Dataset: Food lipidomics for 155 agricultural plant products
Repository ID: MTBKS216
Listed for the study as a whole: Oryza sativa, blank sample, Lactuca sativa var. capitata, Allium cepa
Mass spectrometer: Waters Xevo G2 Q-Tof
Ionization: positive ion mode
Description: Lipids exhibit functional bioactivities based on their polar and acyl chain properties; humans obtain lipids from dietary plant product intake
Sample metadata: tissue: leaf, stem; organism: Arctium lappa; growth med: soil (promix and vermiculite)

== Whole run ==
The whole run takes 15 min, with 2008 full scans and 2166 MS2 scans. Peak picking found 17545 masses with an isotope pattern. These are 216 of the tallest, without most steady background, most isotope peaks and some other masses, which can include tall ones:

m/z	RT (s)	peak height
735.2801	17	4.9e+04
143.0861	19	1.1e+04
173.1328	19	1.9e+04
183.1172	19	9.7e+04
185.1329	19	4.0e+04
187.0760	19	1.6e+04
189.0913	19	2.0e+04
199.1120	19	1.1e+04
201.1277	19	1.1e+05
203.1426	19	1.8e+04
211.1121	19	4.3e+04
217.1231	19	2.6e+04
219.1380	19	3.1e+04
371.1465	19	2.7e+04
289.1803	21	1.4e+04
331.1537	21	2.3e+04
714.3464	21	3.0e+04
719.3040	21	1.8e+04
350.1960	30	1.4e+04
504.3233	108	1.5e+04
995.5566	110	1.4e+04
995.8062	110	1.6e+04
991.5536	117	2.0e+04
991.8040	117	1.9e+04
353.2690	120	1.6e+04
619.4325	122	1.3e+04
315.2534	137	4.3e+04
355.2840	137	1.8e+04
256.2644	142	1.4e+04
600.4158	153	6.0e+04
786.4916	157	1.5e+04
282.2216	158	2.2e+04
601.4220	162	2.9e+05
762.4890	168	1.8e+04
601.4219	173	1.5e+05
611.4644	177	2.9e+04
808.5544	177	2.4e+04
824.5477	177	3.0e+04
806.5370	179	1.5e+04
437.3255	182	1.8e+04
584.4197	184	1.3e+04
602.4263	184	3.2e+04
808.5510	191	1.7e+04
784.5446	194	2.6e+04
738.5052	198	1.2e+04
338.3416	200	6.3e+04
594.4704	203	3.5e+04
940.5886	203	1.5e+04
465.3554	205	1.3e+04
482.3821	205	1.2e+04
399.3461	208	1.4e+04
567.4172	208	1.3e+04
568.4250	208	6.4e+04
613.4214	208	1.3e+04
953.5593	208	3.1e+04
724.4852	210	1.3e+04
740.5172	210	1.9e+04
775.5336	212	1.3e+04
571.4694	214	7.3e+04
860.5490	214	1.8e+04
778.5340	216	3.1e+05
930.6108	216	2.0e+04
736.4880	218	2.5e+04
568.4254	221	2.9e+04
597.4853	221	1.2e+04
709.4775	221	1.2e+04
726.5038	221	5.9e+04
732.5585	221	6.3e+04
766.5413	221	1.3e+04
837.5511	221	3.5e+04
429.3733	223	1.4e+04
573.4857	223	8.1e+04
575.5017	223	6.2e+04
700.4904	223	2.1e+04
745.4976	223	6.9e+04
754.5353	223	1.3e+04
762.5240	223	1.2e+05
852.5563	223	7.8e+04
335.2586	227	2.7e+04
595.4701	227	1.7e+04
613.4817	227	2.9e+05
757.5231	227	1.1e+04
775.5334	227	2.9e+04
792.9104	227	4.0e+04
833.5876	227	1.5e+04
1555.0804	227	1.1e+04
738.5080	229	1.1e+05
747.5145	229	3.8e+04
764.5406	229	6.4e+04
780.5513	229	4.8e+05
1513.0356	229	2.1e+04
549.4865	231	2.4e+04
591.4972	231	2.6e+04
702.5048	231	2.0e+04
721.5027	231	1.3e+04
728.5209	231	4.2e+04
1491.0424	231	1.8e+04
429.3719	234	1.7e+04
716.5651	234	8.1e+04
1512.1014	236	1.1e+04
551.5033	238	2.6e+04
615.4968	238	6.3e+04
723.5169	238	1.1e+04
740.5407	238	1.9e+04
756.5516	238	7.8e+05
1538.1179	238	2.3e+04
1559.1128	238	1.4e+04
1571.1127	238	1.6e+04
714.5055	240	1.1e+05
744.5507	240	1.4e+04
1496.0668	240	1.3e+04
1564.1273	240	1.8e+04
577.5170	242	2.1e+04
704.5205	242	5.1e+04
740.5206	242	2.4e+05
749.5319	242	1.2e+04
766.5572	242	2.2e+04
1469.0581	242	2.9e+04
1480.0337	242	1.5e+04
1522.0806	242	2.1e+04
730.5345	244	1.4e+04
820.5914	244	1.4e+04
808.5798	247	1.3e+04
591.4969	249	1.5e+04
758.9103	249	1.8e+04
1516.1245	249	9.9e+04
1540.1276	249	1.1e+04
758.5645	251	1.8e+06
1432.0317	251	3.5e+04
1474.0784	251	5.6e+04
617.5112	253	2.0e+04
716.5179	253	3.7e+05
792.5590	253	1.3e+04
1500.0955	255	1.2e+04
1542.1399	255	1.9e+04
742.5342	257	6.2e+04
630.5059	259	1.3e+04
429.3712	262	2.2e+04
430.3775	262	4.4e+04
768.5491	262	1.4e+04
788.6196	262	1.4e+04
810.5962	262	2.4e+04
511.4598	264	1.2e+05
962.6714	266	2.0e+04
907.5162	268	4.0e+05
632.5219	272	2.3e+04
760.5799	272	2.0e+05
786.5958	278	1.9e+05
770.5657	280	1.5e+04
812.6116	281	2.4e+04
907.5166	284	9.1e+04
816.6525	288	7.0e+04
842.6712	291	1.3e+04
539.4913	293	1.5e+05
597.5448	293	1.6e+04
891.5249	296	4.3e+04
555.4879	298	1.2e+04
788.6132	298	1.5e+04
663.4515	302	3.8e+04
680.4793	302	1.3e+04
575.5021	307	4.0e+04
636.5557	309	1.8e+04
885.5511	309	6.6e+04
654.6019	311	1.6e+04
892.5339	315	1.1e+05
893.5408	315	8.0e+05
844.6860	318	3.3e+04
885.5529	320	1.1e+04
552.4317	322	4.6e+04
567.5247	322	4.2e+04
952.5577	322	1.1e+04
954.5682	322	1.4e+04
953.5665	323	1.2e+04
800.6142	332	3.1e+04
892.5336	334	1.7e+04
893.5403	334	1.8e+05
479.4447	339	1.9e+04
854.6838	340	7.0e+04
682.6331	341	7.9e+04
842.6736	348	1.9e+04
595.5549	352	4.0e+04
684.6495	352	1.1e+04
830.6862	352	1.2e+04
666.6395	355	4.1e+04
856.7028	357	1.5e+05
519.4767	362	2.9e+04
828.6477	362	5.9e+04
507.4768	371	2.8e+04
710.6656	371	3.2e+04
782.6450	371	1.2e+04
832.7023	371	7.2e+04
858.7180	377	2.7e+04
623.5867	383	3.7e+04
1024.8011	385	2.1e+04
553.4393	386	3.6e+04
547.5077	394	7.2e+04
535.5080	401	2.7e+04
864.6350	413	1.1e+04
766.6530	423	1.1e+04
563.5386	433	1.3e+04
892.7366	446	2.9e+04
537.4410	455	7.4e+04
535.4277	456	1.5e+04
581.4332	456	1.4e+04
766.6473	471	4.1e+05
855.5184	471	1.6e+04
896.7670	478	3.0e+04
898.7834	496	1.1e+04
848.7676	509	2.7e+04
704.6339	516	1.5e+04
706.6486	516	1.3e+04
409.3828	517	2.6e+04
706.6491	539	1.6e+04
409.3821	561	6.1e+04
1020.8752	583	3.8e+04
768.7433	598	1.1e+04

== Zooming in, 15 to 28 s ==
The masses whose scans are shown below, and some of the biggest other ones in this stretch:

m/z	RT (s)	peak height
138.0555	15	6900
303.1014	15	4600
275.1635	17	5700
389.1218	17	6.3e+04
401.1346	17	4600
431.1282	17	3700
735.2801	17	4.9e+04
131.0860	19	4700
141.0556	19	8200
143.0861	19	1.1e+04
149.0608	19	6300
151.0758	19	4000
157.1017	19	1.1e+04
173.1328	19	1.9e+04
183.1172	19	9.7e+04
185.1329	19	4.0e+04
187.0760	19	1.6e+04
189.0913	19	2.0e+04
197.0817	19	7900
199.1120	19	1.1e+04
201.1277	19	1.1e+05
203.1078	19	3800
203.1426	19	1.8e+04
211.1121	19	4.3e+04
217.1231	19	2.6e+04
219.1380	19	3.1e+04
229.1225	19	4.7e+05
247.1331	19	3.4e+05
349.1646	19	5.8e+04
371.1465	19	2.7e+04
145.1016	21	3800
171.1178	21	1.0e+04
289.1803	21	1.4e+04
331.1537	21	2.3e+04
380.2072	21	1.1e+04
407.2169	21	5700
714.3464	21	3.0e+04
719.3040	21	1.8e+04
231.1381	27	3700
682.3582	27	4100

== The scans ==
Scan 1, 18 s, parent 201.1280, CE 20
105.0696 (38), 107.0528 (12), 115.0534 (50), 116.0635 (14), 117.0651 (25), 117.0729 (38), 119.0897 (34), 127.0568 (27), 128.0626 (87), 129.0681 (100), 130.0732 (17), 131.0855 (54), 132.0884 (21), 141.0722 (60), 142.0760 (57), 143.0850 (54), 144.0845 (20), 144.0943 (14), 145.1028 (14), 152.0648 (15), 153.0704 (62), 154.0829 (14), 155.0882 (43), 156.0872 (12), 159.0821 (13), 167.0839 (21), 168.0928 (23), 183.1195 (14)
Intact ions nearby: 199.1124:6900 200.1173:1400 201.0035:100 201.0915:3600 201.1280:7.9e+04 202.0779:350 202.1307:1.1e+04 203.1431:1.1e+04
Ion formula probably C14H17O+. Confidence 0.59.
Peaks:
  105.0696 C8H9+ loss of C6H8O
  115.0534 C9H7+ loss of C5H10O
  129.0681 C10H9+ loss of C4H8O
  131.0855 C10H11+ loss of C4H6O
  143.0850 C11H11+ loss of C3H6O
  145.1028 C11H13+ loss of C3H4O
  153.0704 C12H9+
  159.0821 C11H11O+ loss of C3H6
  167.0839 C13H11+

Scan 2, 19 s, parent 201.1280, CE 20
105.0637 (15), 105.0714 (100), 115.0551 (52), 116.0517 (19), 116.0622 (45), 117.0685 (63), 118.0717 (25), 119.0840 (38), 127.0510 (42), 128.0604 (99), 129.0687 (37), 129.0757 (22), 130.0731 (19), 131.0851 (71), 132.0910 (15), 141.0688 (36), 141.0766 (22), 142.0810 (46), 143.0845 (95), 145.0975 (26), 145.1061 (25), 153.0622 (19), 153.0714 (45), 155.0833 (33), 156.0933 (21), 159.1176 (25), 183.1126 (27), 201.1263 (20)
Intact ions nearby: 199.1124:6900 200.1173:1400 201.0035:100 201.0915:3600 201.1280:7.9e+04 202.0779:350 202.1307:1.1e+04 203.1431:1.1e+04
Ion formula probably C14H17O+. Confidence 0.59.
Peaks:
  105.0714 C8H9+ loss of C6H8O
  115.0551 C9H7+ loss of C5H10O
  117.0685 C9H9+ loss of C5H8O
  119.0840 C9H11+ loss of C5H6O
  129.0687 C10H9+ loss of C4H8O
  131.0851 C10H11+ loss of C4H6O
  141.0688 C11H9+ loss of C3H8O
  143.0845 C11H11+ loss of C3H6O
  153.0714 C12H9+
  159.1176 C12H15+ loss of C2H2O
  201.1263 C14H17O+ (precursor)

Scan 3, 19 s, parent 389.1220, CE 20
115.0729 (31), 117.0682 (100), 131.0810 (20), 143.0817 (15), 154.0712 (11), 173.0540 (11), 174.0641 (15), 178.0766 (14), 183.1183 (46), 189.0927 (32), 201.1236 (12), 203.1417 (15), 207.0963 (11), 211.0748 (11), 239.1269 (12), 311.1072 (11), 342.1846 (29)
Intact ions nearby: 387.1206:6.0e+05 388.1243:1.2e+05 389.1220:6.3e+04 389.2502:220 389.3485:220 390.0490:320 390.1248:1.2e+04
[M+H]+ of C20H20O8: 5-Demethylnobiletin, COc1ccc(-c2cc(=O)c3c(O)c(OC)c(OC)c(OC)c3o2)cc1OC, or an isomer much like it. Confidence 0.93. Class: Flavonoids. This scan alone may not settle the call.
Peaks:
  117.0682 C9H9+
  183.1183 C14H15+
  189.0927 C12H13O2+
  211.0748 C14H11O2+ loss of C6H10O6
Chance of each structure for C20H20O8 [M+H]+:
  5-Demethylnobiletin, COc1ccc(-c2cc(=O)c3c(O)c(OC)c(OC)c(OC)c3o2)cc1OC, p=0.45
  UNII-8YB4C23QVN, COc1ccc(-c2cc(=O)c3c(OC)c(OC)c(O)c(OC)c3o2)cc1OC, p=0.06
  none of these, p=0.49

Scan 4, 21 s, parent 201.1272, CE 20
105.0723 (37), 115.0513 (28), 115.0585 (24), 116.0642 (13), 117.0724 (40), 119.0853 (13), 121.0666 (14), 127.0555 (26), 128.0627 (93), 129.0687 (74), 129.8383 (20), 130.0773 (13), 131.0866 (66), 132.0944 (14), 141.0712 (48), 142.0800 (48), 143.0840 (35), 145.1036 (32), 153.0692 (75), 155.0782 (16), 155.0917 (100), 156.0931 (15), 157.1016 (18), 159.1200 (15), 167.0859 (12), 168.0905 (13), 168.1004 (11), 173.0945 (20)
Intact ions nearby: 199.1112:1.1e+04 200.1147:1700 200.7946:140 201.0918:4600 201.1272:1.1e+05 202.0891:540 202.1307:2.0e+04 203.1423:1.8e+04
Ion formula probably C14H17O+. Confidence 0.59.
Peaks:
  119.0853 C9H11+ loss of C5H6O
  121.0666 C8H9O+ loss of C6H8
  127.0555 C10H7+ loss of C4H10O
  129.0687 C10H9+ loss of C4H8O
  131.0866 C10H11+ loss of C4H6O
  141.0712 C11H9+ loss of C3H8O
  143.0840 C11H11+ loss of C3H6O
  153.0692 C12H9+
  157.1016 C12H13+ loss of C2H4O
  167.0859 C13H11+
  173.0945 C12H13O+ loss of C2H4

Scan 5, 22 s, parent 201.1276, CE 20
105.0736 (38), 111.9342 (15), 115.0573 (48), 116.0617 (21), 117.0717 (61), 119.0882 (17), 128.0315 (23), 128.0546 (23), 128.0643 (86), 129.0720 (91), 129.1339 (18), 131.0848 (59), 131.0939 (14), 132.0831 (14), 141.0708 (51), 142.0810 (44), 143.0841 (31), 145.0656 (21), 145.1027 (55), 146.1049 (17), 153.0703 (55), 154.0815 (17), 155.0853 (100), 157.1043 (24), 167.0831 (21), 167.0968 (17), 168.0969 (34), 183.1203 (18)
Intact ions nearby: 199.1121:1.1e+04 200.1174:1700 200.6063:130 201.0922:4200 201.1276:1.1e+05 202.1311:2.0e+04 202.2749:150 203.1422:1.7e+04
Ion formula C14H17O+; adduct and structure open. Another ion of the same compound would help confirm this. Some main peaks are unassigned, so the spectrum may be mixed.

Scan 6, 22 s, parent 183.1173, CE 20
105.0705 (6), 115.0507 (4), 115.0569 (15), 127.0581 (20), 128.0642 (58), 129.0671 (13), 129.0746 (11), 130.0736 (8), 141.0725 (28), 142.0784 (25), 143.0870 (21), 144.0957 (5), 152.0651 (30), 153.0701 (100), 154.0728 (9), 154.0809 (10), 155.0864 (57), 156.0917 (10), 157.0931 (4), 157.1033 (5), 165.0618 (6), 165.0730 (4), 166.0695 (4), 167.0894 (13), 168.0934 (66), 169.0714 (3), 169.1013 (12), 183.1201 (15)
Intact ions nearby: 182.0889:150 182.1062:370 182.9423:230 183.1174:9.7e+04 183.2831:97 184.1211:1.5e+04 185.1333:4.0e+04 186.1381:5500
Ion formula C14H15+; adduct and structure open. May be an in-source fragment. Confidence 0.98.
Peaks:
  105.0705 C8H9+ loss of C6H6
  143.0870 C11H11+ loss of C3H4
  153.0701 C12H9+ loss of C2H6
  155.0864 C12H11+ loss of C2H4
  169.1013 C13H13+ loss of CH2

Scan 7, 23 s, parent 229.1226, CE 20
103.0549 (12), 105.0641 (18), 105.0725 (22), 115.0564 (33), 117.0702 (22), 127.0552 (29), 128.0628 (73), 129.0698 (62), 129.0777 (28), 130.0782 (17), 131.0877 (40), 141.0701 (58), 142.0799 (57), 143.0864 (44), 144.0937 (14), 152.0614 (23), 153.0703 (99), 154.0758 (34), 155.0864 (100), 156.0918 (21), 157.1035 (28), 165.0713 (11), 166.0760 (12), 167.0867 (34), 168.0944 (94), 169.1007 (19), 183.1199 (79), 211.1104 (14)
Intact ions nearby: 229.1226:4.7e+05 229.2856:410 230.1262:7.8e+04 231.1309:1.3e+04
Ion formula C15H17O2+; adduct and structure open. Confidence 1.00. Class: Prenol lipids.
Peaks:
  103.0549 C8H7+ loss of C7H10O2
  117.0702 C9H9+ loss of C6H8O2
  127.0552 C10H7+ loss of C5H10O2
  129.0698 C10H9+ loss of C5H8O2
  141.0701 C11H9+ loss of C4H8O2
  143.0864 C11H11+ loss of C4H6O2
  153.0703 C12H9+ loss of C3H8O2
  155.0864 C12H11+ loss of C3H6O2
  165.0713 C13H9+
  167.0867 C13H11+ loss of C2H6O2
  211.1104 C15H15O+ loss of H2O

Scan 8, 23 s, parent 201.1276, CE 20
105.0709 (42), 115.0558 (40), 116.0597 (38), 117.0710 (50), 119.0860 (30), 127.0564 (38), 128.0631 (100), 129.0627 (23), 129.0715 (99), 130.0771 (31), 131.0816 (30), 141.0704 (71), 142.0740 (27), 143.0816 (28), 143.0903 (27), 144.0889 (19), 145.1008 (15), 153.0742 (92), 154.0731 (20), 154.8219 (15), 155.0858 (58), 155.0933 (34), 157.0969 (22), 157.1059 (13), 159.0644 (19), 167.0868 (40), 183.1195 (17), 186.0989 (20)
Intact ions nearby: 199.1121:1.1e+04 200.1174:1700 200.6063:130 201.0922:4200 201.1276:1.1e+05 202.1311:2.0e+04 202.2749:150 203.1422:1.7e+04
Ion formula probably C14H17O+.

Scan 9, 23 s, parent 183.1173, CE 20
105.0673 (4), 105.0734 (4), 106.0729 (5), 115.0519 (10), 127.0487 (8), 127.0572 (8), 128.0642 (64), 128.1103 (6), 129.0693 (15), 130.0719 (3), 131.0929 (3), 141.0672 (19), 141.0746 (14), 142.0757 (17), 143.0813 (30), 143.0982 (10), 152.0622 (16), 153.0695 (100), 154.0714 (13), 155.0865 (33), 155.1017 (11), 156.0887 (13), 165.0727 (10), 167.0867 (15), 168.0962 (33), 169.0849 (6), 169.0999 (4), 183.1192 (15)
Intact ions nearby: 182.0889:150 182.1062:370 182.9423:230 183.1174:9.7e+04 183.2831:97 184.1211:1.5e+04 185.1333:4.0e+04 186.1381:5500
Ion formula C14H15+; adduct and structure open. May be an in-source fragment. Some main peaks are unassigned, so the spectrum may be mixed.

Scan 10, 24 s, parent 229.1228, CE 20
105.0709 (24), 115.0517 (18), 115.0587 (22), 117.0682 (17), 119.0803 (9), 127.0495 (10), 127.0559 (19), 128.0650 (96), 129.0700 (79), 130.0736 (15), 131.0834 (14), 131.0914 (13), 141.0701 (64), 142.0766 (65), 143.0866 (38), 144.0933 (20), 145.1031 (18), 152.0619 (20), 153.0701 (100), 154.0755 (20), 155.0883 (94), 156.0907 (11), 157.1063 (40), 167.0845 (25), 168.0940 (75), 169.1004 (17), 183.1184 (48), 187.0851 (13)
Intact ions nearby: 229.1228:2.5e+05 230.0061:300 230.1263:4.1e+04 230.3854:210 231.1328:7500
Ion formula C15H17O2+; adduct and structure open. Confidence 1.00. Class: Prenol lipids.
Peaks:
  105.0709 C8H9+ loss of C7H8O2
  117.0682 C9H9+ loss of C6H8O2
  127.0559 C10H7+ loss of C5H10O2
  129.0700 C10H9+ loss of C5H8O2
  141.0701 C11H9+ loss of C4H8O2
  143.0866 C11H11+ loss of C4H6O2
  153.0701 C12H9+ loss of C3H8O2
  167.0845 C13H11+ loss of C2H6O2
  169.1004 C13H13+ loss of C2H4O2
  183.1184 C14H15+ loss of CH2O2

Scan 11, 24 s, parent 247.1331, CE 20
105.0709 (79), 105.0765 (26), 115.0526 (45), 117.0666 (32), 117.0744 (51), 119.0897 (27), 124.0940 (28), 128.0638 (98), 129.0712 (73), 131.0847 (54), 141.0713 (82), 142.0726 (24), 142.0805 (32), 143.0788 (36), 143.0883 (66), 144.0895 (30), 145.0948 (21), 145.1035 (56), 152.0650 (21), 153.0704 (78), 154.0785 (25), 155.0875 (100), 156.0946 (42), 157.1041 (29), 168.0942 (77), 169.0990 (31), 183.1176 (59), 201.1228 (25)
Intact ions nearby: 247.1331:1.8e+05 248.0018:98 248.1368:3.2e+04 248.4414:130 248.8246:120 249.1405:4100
Ion formula C15H19O3+; adduct and structure open. Another ion of the same compound would help confirm this. Confidence 0.98.
Peaks:
  105.0709 C8H9+ loss of C7H10O3
  115.0526 C9H7+ loss of C6H12O3
  129.0712 C10H9+ loss of C5H10O3
  131.0847 C10H11+ loss of C5H8O3
  141.0713 C11H9+ loss of C4H10O3
  153.0704 C12H9+
  183.1176 C14H15+ loss of CH2O2 + H2O

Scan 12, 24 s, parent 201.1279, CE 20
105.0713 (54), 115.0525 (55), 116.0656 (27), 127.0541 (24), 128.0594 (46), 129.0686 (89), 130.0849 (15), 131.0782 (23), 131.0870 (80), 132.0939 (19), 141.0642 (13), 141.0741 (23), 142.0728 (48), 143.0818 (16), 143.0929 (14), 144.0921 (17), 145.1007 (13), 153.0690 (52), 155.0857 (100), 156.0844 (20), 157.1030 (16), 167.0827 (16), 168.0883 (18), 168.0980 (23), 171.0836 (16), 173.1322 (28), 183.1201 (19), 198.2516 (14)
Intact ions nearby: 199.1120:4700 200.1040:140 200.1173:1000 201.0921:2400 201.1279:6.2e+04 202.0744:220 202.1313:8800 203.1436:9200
Ion formula C14H17O+; adduct and structure open. Confidence 0.98.
Peaks:
  105.0713 C8H9+ loss of C6H8O
  115.0525 C9H7+ loss of C5H10O
  127.0541 C10H7+ loss of C4H10O
  129.0686 C10H9+ loss of C4H8O
  131.0870 C10H11+ loss of C4H6O
  145.1007 C11H13+ loss of C3H4O
  153.0690 C12H9+
  155.0857 C12H11+ loss of C2H6O
  157.1030 C12H13+ loss of C2H4O
  173.1322 C13H17+ loss of CO

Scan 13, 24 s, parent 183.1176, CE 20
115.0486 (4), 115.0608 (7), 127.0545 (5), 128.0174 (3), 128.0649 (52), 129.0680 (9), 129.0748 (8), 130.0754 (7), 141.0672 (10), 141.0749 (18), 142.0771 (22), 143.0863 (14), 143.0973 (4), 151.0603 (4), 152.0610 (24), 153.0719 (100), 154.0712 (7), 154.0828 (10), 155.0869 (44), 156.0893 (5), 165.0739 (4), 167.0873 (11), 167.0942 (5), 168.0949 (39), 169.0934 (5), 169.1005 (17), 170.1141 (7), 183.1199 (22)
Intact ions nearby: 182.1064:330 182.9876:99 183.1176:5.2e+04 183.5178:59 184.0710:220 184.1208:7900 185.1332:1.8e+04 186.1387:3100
Comes out with scan 10, whose fragments include this mass, so it may be a piece formed before the scan. Without that clue: Ion formula C14H15+; adduct and structure open. May be an in-source fragment.

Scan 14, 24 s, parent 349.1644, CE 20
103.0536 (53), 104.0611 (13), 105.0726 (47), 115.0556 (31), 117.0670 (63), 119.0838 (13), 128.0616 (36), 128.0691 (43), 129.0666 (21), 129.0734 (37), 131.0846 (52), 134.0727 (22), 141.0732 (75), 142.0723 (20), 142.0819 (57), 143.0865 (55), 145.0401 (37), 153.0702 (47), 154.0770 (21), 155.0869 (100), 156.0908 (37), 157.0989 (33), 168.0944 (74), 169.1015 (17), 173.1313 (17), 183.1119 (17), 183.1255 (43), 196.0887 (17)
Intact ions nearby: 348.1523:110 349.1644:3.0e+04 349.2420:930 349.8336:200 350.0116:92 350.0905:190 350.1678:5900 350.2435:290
Ion formula probably C19H25O6+. Confidence 0.81. Class: Prenol lipids.
Peaks:
  103.0536 C8H7+
  115.0556 C9H7+
  119.0838 C9H11+
  131.0846 C10H11+
  143.0865 C11H11+
  153.0702 C12H9+ loss of C7H16O6
  155.0869 C12H11+ loss of C7H14O6
  169.1015 C13H13+ loss of C6H12O6
  173.1313 C13H17+ loss of C6H8O6

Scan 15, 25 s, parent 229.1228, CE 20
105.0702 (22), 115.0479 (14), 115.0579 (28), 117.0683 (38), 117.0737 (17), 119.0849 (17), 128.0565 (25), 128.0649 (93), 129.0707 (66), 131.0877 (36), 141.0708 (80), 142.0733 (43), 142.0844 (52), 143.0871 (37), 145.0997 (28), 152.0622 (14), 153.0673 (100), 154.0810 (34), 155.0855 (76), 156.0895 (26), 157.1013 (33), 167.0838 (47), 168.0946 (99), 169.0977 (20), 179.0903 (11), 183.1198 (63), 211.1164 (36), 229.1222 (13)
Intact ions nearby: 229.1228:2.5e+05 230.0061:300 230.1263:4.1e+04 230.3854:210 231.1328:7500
Ion formula C15H17O2+; adduct and structure open. Another ion of the same compound would help confirm this.

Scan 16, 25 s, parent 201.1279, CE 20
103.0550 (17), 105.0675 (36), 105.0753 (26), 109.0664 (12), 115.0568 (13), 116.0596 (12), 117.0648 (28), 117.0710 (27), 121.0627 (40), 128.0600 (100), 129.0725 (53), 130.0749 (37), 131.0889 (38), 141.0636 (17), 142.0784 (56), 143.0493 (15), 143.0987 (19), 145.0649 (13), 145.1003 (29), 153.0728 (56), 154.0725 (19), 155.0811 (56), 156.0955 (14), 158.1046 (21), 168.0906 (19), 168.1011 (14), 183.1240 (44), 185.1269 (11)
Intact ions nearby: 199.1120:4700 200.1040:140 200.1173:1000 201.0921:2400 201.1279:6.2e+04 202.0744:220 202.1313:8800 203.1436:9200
Ion formula probably C14H17O+. Some main peaks are unassigned, so the spectrum may be mixed.

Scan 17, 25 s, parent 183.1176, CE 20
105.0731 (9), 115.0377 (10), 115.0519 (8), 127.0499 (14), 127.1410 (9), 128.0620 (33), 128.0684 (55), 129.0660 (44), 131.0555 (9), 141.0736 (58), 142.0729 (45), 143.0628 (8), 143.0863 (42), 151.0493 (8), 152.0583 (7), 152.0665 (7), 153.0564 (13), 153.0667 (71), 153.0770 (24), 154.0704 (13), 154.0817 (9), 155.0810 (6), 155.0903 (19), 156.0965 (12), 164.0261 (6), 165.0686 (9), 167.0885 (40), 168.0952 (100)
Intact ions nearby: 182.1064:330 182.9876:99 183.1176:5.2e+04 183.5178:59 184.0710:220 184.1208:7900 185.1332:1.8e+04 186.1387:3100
Elutes with scan 10, whose fragments include this mass, so it may be a piece formed before the scan. From this scan alone: Ion formula C14H15+; adduct and structure open. May be an in-source fragment. Some main peaks are unassigned, so the spectrum may be mixed.

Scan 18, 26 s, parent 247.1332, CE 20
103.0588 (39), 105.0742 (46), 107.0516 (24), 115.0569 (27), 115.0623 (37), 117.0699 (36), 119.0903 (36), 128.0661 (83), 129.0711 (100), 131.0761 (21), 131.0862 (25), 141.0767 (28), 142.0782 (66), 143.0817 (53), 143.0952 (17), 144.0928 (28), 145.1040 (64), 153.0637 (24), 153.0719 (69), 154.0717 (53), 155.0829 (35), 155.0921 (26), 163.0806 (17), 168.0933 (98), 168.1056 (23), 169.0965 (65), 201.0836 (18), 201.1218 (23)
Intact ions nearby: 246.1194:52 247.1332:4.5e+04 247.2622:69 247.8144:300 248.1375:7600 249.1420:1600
Likely formula C15H18O3 ([M+H]+, ion C15H19O3+). Some main peaks are unassigned, so the spectrum may be mixed.

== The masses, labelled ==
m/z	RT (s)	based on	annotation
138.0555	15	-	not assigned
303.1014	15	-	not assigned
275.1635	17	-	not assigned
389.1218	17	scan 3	likely 5-Demethylnobiletin or an isomer, C20H20O8 [M+H]+
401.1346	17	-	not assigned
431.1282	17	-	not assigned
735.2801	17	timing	probably [2M+K]+ of the molecule that gives 349.1646 (tentatively C19H24O6)
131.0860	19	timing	probably an in-source fragment of the molecule that gives 349.1646 (tentatively C19H24O6)
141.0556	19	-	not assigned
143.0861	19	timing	probably an in-source fragment of the molecule that gives 349.1646 (tentatively C19H24O6)
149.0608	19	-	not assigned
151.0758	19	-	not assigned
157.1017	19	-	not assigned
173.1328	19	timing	probably an in-source fragment of the molecule that gives 349.1646 (tentatively C19H24O6)
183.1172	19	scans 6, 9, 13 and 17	probably C14H15+
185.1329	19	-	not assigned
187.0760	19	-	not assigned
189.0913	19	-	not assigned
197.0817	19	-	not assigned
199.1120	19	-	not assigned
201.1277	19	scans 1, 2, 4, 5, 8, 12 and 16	tentatively C14H17O+
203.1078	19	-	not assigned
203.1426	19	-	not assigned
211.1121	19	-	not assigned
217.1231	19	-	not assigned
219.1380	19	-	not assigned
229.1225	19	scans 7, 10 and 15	C15H17O2+
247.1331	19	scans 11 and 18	probably C15H18O3 [M+H]+ (the spectrum may be mixed)
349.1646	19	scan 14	tentatively C19H25O6+, which with 371.1465, 719.3040, 714.3464, 735.2801, 131.0860, 143.0861 and 173.1328 fits [M+H]+ of C19H24O6
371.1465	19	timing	probably [M+Na]+ of the molecule that gives 349.1646 (tentatively C19H24O6)
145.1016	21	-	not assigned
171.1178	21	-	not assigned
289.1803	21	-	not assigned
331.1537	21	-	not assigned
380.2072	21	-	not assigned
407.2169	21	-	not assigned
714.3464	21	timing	probably [2M+NH4]+ of the molecule that gives 349.1646 (tentatively C19H24O6)
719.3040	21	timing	probably [2M+Na]+ of the molecule that gives 349.1646 (tentatively C19H24O6)
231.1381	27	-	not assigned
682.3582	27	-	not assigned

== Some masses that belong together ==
- At 19 s, 8 masses probably come from one molecule, C19H24O6: 349.1646 [M+H]+, 371.1465 [M+Na]+, 719.3040 [2M+Na]+, 714.3464 [2M+NH4]+, 735.2801 [2M+K]+, 131.0860 fragment, 143.0861 fragment and 173.1328 fragment.